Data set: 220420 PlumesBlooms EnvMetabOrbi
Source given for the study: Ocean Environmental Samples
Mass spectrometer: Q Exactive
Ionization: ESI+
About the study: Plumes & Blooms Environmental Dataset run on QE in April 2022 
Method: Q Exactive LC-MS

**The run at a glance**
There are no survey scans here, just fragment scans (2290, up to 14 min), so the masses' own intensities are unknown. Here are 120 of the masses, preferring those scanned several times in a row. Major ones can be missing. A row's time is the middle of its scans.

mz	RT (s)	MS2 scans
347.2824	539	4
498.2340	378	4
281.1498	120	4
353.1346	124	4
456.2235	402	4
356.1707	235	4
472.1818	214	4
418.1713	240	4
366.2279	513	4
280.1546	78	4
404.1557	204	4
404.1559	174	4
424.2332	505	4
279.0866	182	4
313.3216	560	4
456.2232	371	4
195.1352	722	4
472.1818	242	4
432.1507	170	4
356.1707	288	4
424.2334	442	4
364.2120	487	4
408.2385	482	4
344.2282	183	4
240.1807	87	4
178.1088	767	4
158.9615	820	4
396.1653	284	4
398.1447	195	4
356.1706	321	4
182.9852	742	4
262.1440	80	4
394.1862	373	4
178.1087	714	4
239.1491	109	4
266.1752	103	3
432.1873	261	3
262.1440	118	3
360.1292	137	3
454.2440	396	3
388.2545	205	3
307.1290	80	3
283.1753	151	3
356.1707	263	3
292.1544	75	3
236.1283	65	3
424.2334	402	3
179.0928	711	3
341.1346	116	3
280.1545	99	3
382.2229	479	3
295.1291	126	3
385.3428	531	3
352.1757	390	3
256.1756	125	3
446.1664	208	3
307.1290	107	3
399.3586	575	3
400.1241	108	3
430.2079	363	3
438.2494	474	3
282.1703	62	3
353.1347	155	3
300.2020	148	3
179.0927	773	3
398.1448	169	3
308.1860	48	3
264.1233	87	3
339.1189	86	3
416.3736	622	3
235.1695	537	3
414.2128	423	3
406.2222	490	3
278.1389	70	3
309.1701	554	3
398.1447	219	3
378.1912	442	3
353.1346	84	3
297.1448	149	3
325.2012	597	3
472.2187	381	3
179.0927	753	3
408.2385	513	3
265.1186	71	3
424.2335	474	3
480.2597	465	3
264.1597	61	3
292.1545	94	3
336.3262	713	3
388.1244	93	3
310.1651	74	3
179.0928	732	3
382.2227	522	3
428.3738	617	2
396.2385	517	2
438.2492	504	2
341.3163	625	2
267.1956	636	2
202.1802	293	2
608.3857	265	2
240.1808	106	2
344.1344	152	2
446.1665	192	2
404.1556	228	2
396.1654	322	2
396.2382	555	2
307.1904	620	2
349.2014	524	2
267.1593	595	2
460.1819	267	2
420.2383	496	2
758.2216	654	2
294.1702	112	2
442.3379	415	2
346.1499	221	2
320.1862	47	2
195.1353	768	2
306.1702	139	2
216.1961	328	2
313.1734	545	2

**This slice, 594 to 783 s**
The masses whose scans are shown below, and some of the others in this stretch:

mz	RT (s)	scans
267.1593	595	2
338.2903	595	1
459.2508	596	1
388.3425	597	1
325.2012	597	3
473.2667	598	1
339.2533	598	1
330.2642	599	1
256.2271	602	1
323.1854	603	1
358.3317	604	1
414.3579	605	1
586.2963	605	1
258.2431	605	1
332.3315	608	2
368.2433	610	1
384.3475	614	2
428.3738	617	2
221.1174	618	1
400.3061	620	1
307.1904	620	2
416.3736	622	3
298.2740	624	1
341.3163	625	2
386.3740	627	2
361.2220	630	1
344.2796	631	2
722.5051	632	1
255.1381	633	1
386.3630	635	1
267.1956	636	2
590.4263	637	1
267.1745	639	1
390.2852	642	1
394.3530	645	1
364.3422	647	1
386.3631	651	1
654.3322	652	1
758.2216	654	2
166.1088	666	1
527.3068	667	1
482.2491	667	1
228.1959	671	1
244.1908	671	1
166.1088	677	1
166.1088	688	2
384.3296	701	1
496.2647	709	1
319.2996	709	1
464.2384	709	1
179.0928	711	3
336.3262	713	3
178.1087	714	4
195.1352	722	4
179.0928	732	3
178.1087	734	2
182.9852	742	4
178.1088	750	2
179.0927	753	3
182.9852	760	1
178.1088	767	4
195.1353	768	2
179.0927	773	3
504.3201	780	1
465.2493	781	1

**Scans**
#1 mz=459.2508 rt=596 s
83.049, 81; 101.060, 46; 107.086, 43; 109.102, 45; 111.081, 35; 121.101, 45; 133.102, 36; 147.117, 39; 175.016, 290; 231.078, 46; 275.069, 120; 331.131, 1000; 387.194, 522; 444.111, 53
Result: Ranked ion formulas (unconfirmed): C23H40O7P+ 0.66. If right, neutral C23H39O7P, [M+H]+. Assuming C23H40O7P+: assigned product ions: 387.194 C19H32O6P+, 331.131 C15H24O6P+, 275.069 C11H16O6P+, 231.078 C10H16O4P+, 175.016 C6H8O4P+, 121.101 C9H13+, 109.102 C8H13+, 107.086 C8H11+, 101.060 C5H9O2+, 83.049 C5H7O+. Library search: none.

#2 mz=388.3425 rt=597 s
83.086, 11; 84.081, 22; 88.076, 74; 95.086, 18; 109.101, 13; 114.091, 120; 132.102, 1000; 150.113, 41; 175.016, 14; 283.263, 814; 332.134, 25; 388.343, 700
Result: The ion is C22H46NO4+.
Fragment ions: 388.343 C22H46NO4+ precursor; 283.263 C18H35O2+; 150.113 C6H16NO3+; 132.102 C6H14NO2+; 114.091 C6H12NO+; 88.076 C4H10NO+

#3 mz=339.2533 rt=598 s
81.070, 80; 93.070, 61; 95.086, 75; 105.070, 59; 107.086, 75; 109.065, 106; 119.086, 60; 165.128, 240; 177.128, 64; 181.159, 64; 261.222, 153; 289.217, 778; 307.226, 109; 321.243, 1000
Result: Likely formula C20H34O4 ([M+H]+, ion C20H35O4+).
Fragment ions: 321.243 C20H33O3+; 307.226 C19H31O3+; 289.217 C19H29O2+; 261.222 C18H29O+; 181.159 C12H21O+; 177.128 C12H17O+; 165.128 C11H17O+; 119.086 C9H11+; 109.065 C7H9O+; 107.086 C8H11+; 105.070 C8H9+; 95.086 C7H11+; 93.070 C7H9+; 81.070 C6H9+

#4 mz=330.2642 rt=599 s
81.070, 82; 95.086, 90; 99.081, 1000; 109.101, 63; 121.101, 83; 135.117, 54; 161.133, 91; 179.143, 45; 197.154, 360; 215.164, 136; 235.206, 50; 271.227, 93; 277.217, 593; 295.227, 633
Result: The ion is C18H36NO4+.
Fragment ions: 295.227 C18H31O3+; 277.217 C18H29O2+; 271.227 C16H31O3+; 235.206 C16H27O+; 215.164 C12H23O3+; 197.154 C12H21O2+; 179.143 C12H19O+; 161.133 C12H17+; 135.117 C10H15+; 121.101 C9H13+; 109.101 C8H13+; 99.081 C6H11O+; 95.086 C7H11+; 81.070 C6H9+

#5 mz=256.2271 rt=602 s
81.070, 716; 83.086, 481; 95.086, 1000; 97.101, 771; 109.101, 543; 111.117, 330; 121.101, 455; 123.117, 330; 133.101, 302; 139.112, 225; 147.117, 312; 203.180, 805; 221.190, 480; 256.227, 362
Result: The ion is C15H30NO2+.
Fragment ions: 256.227 C15H30NO2+ precursor; 221.190 C15H25O+; 203.180 C15H23+; 139.112 C9H15O+; 133.101 C10H13+; 123.117 C9H15+; 121.101 C9H13+; 111.117 C8H15+; 109.101 C8H13+; 97.101 C7H13+; 95.086 C7H11+; 83.086 C6H11+; 81.070 C6H9+

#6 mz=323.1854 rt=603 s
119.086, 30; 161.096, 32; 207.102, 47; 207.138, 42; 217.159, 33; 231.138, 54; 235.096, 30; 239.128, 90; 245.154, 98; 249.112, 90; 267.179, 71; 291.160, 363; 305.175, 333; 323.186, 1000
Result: Likely formula C18H26O5 ([M+H]+, ion C18H27O5+).
Fragment ions: 323.186 C18H27O5+ precursor; 305.175 C18H25O4+; 291.160 C17H23O4+; 249.112 C14H17O4+; 245.154 C16H21O2+; 239.128 C13H19O4+; 235.096 C13H15O4+; 231.138 C15H19O2+; 217.159 C15H21O+; 207.138 C13H19O2+; 207.102 C12H15O3+; 161.096 C11H13O+; 119.086 C9H11+

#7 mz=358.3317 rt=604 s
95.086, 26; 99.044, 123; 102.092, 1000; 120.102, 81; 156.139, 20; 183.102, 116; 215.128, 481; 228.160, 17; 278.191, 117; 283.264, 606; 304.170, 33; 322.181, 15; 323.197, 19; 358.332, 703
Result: The ion is C21H44NO3+.
Fragment ions: 358.332 C21H44NO3+ precursor; 283.264 C18H35O2+; 99.044 C5H7O2+

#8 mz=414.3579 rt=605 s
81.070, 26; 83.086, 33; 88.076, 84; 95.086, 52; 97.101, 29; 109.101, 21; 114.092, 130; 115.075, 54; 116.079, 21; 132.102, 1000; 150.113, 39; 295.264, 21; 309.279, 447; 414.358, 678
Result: The ion is C24H48NO4+.
Fragment ions: 414.358 C24H48NO4+ precursor; 309.279 C20H37O2+; 132.102 C6H14NO2+; 115.075 C6H11O2+; 114.092 C6H12NO+; 95.086 C7H11+; 88.076 C4H10NO+

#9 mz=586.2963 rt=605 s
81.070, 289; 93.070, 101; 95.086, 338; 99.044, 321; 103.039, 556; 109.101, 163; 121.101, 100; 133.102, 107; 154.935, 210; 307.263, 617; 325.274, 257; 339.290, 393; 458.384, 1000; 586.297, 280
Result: Small ions: 133.102 C10H13+, 121.101 C9H13+, 109.101 C8H13+, 103.039 C4H7O3+, 99.044 C5H7O2+, 95.086 C7H11+, 93.070 C7H9+, 81.070 C6H9+. No formula scored well. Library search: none.

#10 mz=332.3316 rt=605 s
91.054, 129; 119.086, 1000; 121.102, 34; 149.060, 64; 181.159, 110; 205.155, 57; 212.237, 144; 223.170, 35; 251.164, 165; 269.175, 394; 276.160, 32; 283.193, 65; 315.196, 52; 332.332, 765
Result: The ion is C23H42N+.
Fragment ions: 332.332 C23H42N+ precursor; 212.237 C14H30N+; 119.086 C9H11+; 91.054 C7H7+

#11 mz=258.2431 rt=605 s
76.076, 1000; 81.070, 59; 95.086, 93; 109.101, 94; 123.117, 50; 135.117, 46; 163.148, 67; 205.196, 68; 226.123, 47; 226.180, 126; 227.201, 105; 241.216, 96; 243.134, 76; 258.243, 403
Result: Likely formula C15H31NO2 ([M+H]+, ion C15H32NO2+).
Fragment ions: 258.243 C15H32NO2+ precursor; 241.216 C15H29O2+; 227.201 C14H27O2+; 205.196 C15H25+; 163.148 C12H19+; 135.117 C10H15+; 123.117 C9H15+; 109.101 C8H13+; 95.086 C7H11+; 81.070 C6H9+; 76.076 C3H10NO+

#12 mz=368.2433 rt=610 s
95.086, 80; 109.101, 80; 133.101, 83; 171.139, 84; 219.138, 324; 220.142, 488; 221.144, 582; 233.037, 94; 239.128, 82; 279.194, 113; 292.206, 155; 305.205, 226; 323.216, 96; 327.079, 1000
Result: Likely formula C20H30O5 ([M+NH4]+, ion C20H34NO5+).

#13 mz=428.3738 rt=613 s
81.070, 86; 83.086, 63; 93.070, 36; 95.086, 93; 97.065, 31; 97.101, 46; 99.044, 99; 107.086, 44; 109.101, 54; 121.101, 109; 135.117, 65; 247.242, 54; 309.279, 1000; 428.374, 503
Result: Likely formula C25H50NO4 ([M]+, ion C25H50NO4+).
Fragment ions: 428.374 C25H50NO4+ precursor; 309.279 C20H37O2+; 135.117 C10H15+; 121.101 C9H13+; 109.101 C8H13+; 107.086 C8H11+; 99.044 C5H7O2+; 97.101 C7H13+; 95.086 C7H11+; 83.086 C6H11+; 81.070 C6H9+

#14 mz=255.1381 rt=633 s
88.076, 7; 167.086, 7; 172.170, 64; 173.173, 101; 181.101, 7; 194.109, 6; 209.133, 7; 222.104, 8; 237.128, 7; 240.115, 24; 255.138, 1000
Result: Best ion formula, uncertain: C17H19O2+. Possibly formed in the source.

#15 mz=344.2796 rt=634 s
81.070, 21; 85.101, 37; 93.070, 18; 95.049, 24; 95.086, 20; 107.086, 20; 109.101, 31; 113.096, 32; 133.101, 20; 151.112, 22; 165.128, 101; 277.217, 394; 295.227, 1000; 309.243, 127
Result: The ion is C19H38NO4+. Likely class: Fatty Acyls.
Fragment ions: 309.243 C19H33O3+; 295.227 C18H31O3+; 277.217 C18H29O2+; 165.128 C11H17O+

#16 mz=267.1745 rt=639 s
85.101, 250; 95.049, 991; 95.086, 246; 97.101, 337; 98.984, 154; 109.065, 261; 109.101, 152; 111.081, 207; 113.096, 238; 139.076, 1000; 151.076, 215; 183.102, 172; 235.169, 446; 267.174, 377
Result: Likely formula C19H24O2 ([M+H-H2O]+, ion C19H23O+). A better scan would help confirm this.
Fragment ions: 267.174 C19H23O+ precursor; 113.096 C7H13O+; 111.081 C7H11O+; 109.101 C8H13+; 109.065 C7H9O+; 97.101 C7H13+; 95.086 C7H11+; 95.049 C6H7O+; 85.101 C6H13+

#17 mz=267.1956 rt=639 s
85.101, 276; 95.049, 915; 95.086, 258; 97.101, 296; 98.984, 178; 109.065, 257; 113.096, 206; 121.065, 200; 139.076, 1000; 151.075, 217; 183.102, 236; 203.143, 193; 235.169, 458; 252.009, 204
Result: The ion is C16H27O3+.
Fragment ions: 235.169 C15H23O2+; 203.143 C14H19O+; 183.102 C10H15O3+; 151.075 C9H11O2+; 139.076 C8H11O2+; 121.065 C8H9O+; 113.096 C7H13O+; 109.065 C7H9O+; 97.101 C7H13+; 95.086 C7H11+; 95.049 C6H7O+; 85.101 C6H13+

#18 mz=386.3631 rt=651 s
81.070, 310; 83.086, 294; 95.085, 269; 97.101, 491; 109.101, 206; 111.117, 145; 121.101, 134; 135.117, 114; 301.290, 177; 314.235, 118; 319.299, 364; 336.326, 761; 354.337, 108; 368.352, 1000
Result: Likely formula C23H47NO3 ([M+H]+, ion C23H48NO3+).
Fragment ions: 368.352 C23H46NO2+; 354.337 C22H44NO2+; 336.326 C22H42NO+; 319.299 C22H39O+; 301.290 C22H37+; 135.117 C10H15+; 121.101 C9H13+; 111.117 C8H15+; 109.101 C8H13+; 97.101 C7H13+; 95.085 C7H11+; 83.086 C6H11+; 81.070 C6H9+

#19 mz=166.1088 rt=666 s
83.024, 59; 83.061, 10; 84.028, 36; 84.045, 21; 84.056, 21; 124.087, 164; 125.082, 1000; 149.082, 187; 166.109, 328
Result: The ion is C7H12N5+.
Fragment ions: 166.109 C7H12N5+ precursor; 149.082 C7H9N4+; 125.082 C5H9N4+; 124.087 C6H10N3+

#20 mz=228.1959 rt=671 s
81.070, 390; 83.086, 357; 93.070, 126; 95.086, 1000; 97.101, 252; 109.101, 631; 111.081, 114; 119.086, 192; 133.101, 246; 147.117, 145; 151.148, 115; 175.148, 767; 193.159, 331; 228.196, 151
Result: The ion is C13H26NO2+. Likely class: Fatty Acyls.
Fragment ions: 228.196 C13H26NO2+ precursor; 193.159 C13H21O+; 175.148 C13H19+; 151.148 C11H19+; 147.117 C11H15+; 133.101 C10H13+; 119.086 C9H11+; 111.081 C7H11O+; 109.101 C8H13+; 97.101 C7H13+; 95.086 C7H11+; 93.070 C7H9+; 83.086 C6H11+; 81.070 C6H9+

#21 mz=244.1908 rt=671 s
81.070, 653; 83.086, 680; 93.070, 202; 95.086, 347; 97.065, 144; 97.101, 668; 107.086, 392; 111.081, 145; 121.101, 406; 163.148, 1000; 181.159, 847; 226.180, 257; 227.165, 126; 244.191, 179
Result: The ion is C13H26NO3+.
Fragment ions: 244.191 C13H26NO3+ precursor; 227.165 C13H23O3+; 226.180 C13H24NO2+; 181.159 C12H21O+; 163.148 C12H19+; 121.101 C9H13+; 111.081 C7H11O+; 107.086 C8H11+; 97.101 C7H13+; 97.065 C6H9O+; 95.086 C7H11+; 93.070 C7H9+; 83.086 C6H11+; 81.070 C6H9+

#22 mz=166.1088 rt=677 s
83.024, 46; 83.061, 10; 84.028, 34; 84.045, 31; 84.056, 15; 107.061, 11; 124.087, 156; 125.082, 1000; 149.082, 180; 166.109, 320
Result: The ion is C7H12N5+.
Fragment ions: 166.109 C7H12N5+ precursor; 149.082 C7H9N4+; 125.082 C5H9N4+; 124.087 C6H10N3+

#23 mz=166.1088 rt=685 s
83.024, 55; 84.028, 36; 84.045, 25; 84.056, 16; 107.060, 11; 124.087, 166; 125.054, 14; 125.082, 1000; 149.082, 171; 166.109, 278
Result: The ion is C7H12N5+.
Fragment ions: 166.109 C7H12N5+ precursor; 149.082 C7H9N4+; 125.082 C5H9N4+; 124.087 C6H10N3+

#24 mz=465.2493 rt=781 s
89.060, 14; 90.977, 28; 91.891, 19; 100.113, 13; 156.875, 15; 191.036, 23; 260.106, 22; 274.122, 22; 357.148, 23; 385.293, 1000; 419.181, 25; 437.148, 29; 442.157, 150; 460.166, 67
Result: [M+Na]+ of C20H42O8S; probably CCCCCCCCCCCCOCCOCCOCCOCCOS(=O)(=O)O or a near isomer. This ion alone may not settle the call.
Fragment ions: 385.293 C20H42NaO5+

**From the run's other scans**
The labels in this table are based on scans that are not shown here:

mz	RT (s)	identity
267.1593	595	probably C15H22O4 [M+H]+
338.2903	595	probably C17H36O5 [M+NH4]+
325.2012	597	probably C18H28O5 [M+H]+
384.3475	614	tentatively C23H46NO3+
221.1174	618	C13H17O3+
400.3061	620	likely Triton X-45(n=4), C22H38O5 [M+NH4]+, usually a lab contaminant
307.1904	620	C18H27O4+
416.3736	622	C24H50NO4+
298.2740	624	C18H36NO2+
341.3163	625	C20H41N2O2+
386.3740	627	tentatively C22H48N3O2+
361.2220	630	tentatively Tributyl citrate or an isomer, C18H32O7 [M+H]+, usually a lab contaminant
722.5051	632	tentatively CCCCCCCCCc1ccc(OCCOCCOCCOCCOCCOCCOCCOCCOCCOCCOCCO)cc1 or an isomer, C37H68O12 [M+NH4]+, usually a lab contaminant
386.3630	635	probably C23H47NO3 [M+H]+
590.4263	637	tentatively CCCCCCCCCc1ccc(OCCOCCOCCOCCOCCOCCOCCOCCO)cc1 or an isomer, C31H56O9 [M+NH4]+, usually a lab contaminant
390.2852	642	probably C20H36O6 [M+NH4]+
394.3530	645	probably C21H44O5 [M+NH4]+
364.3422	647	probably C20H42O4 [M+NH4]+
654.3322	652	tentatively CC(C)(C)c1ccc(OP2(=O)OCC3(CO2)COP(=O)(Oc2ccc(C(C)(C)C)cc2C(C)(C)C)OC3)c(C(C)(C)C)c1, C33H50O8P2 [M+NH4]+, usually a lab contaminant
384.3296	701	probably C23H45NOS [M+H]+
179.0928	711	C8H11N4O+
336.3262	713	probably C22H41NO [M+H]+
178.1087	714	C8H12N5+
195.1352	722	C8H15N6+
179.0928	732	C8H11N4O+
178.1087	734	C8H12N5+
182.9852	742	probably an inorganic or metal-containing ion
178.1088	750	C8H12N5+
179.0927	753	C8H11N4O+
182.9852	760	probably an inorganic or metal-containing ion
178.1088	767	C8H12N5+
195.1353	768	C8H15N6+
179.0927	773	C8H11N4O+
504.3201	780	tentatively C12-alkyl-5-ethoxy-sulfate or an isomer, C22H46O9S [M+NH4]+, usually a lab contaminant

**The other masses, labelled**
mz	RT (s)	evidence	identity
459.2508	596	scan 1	unlabelled
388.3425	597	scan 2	C22H46NO4+
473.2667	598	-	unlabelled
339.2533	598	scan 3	probably C20H34O4 [M+H]+
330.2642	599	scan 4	C18H36NO4+
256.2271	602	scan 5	C15H30NO2+
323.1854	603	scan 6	probably C18H26O5 [M+H]+
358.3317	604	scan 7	C21H44NO3+
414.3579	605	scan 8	C24H48NO4+
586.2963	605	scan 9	unlabelled
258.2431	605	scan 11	probably C15H31NO2 [M+H]+
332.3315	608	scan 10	C23H42N+
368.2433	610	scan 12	probably C20H30O5 [M+NH4]+
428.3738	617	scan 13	probably C25H50NO4 [M]+
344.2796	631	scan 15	C19H38NO4+
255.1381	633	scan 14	tentatively C17H19O2+
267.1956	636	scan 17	C16H27O3+
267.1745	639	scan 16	probably C19H24O2 [M+H-H2O]+
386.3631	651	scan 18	probably C23H47NO3 [M+H]+
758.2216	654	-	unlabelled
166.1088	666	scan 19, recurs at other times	C7H12N5+ (perhaps background, or a peak's tail)
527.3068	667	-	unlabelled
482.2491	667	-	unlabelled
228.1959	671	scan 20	C13H26NO2+
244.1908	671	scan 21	C13H26NO3+
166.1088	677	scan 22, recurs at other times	C7H12N5+ (perhaps background, or a peak's tail)
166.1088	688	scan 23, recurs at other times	C7H12N5+ (perhaps background, or a peak's tail)
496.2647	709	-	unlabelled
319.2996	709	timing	probably [M+H-NH3]+ of the molecule that gives 336.3262 (C22H41NO)
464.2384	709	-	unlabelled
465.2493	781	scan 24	likely CCCCCCCCCCCCOCCOCCOCCOCCOS(=O)(=O)O or an isomer, C20H42O8S [M+Na]+, usually a lab contaminant

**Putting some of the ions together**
- At 713 s, 2 masses probably come from one molecule, C22H41NO: 336.3262 [M+H]+ and 319.2996 [M+H-NH3]+.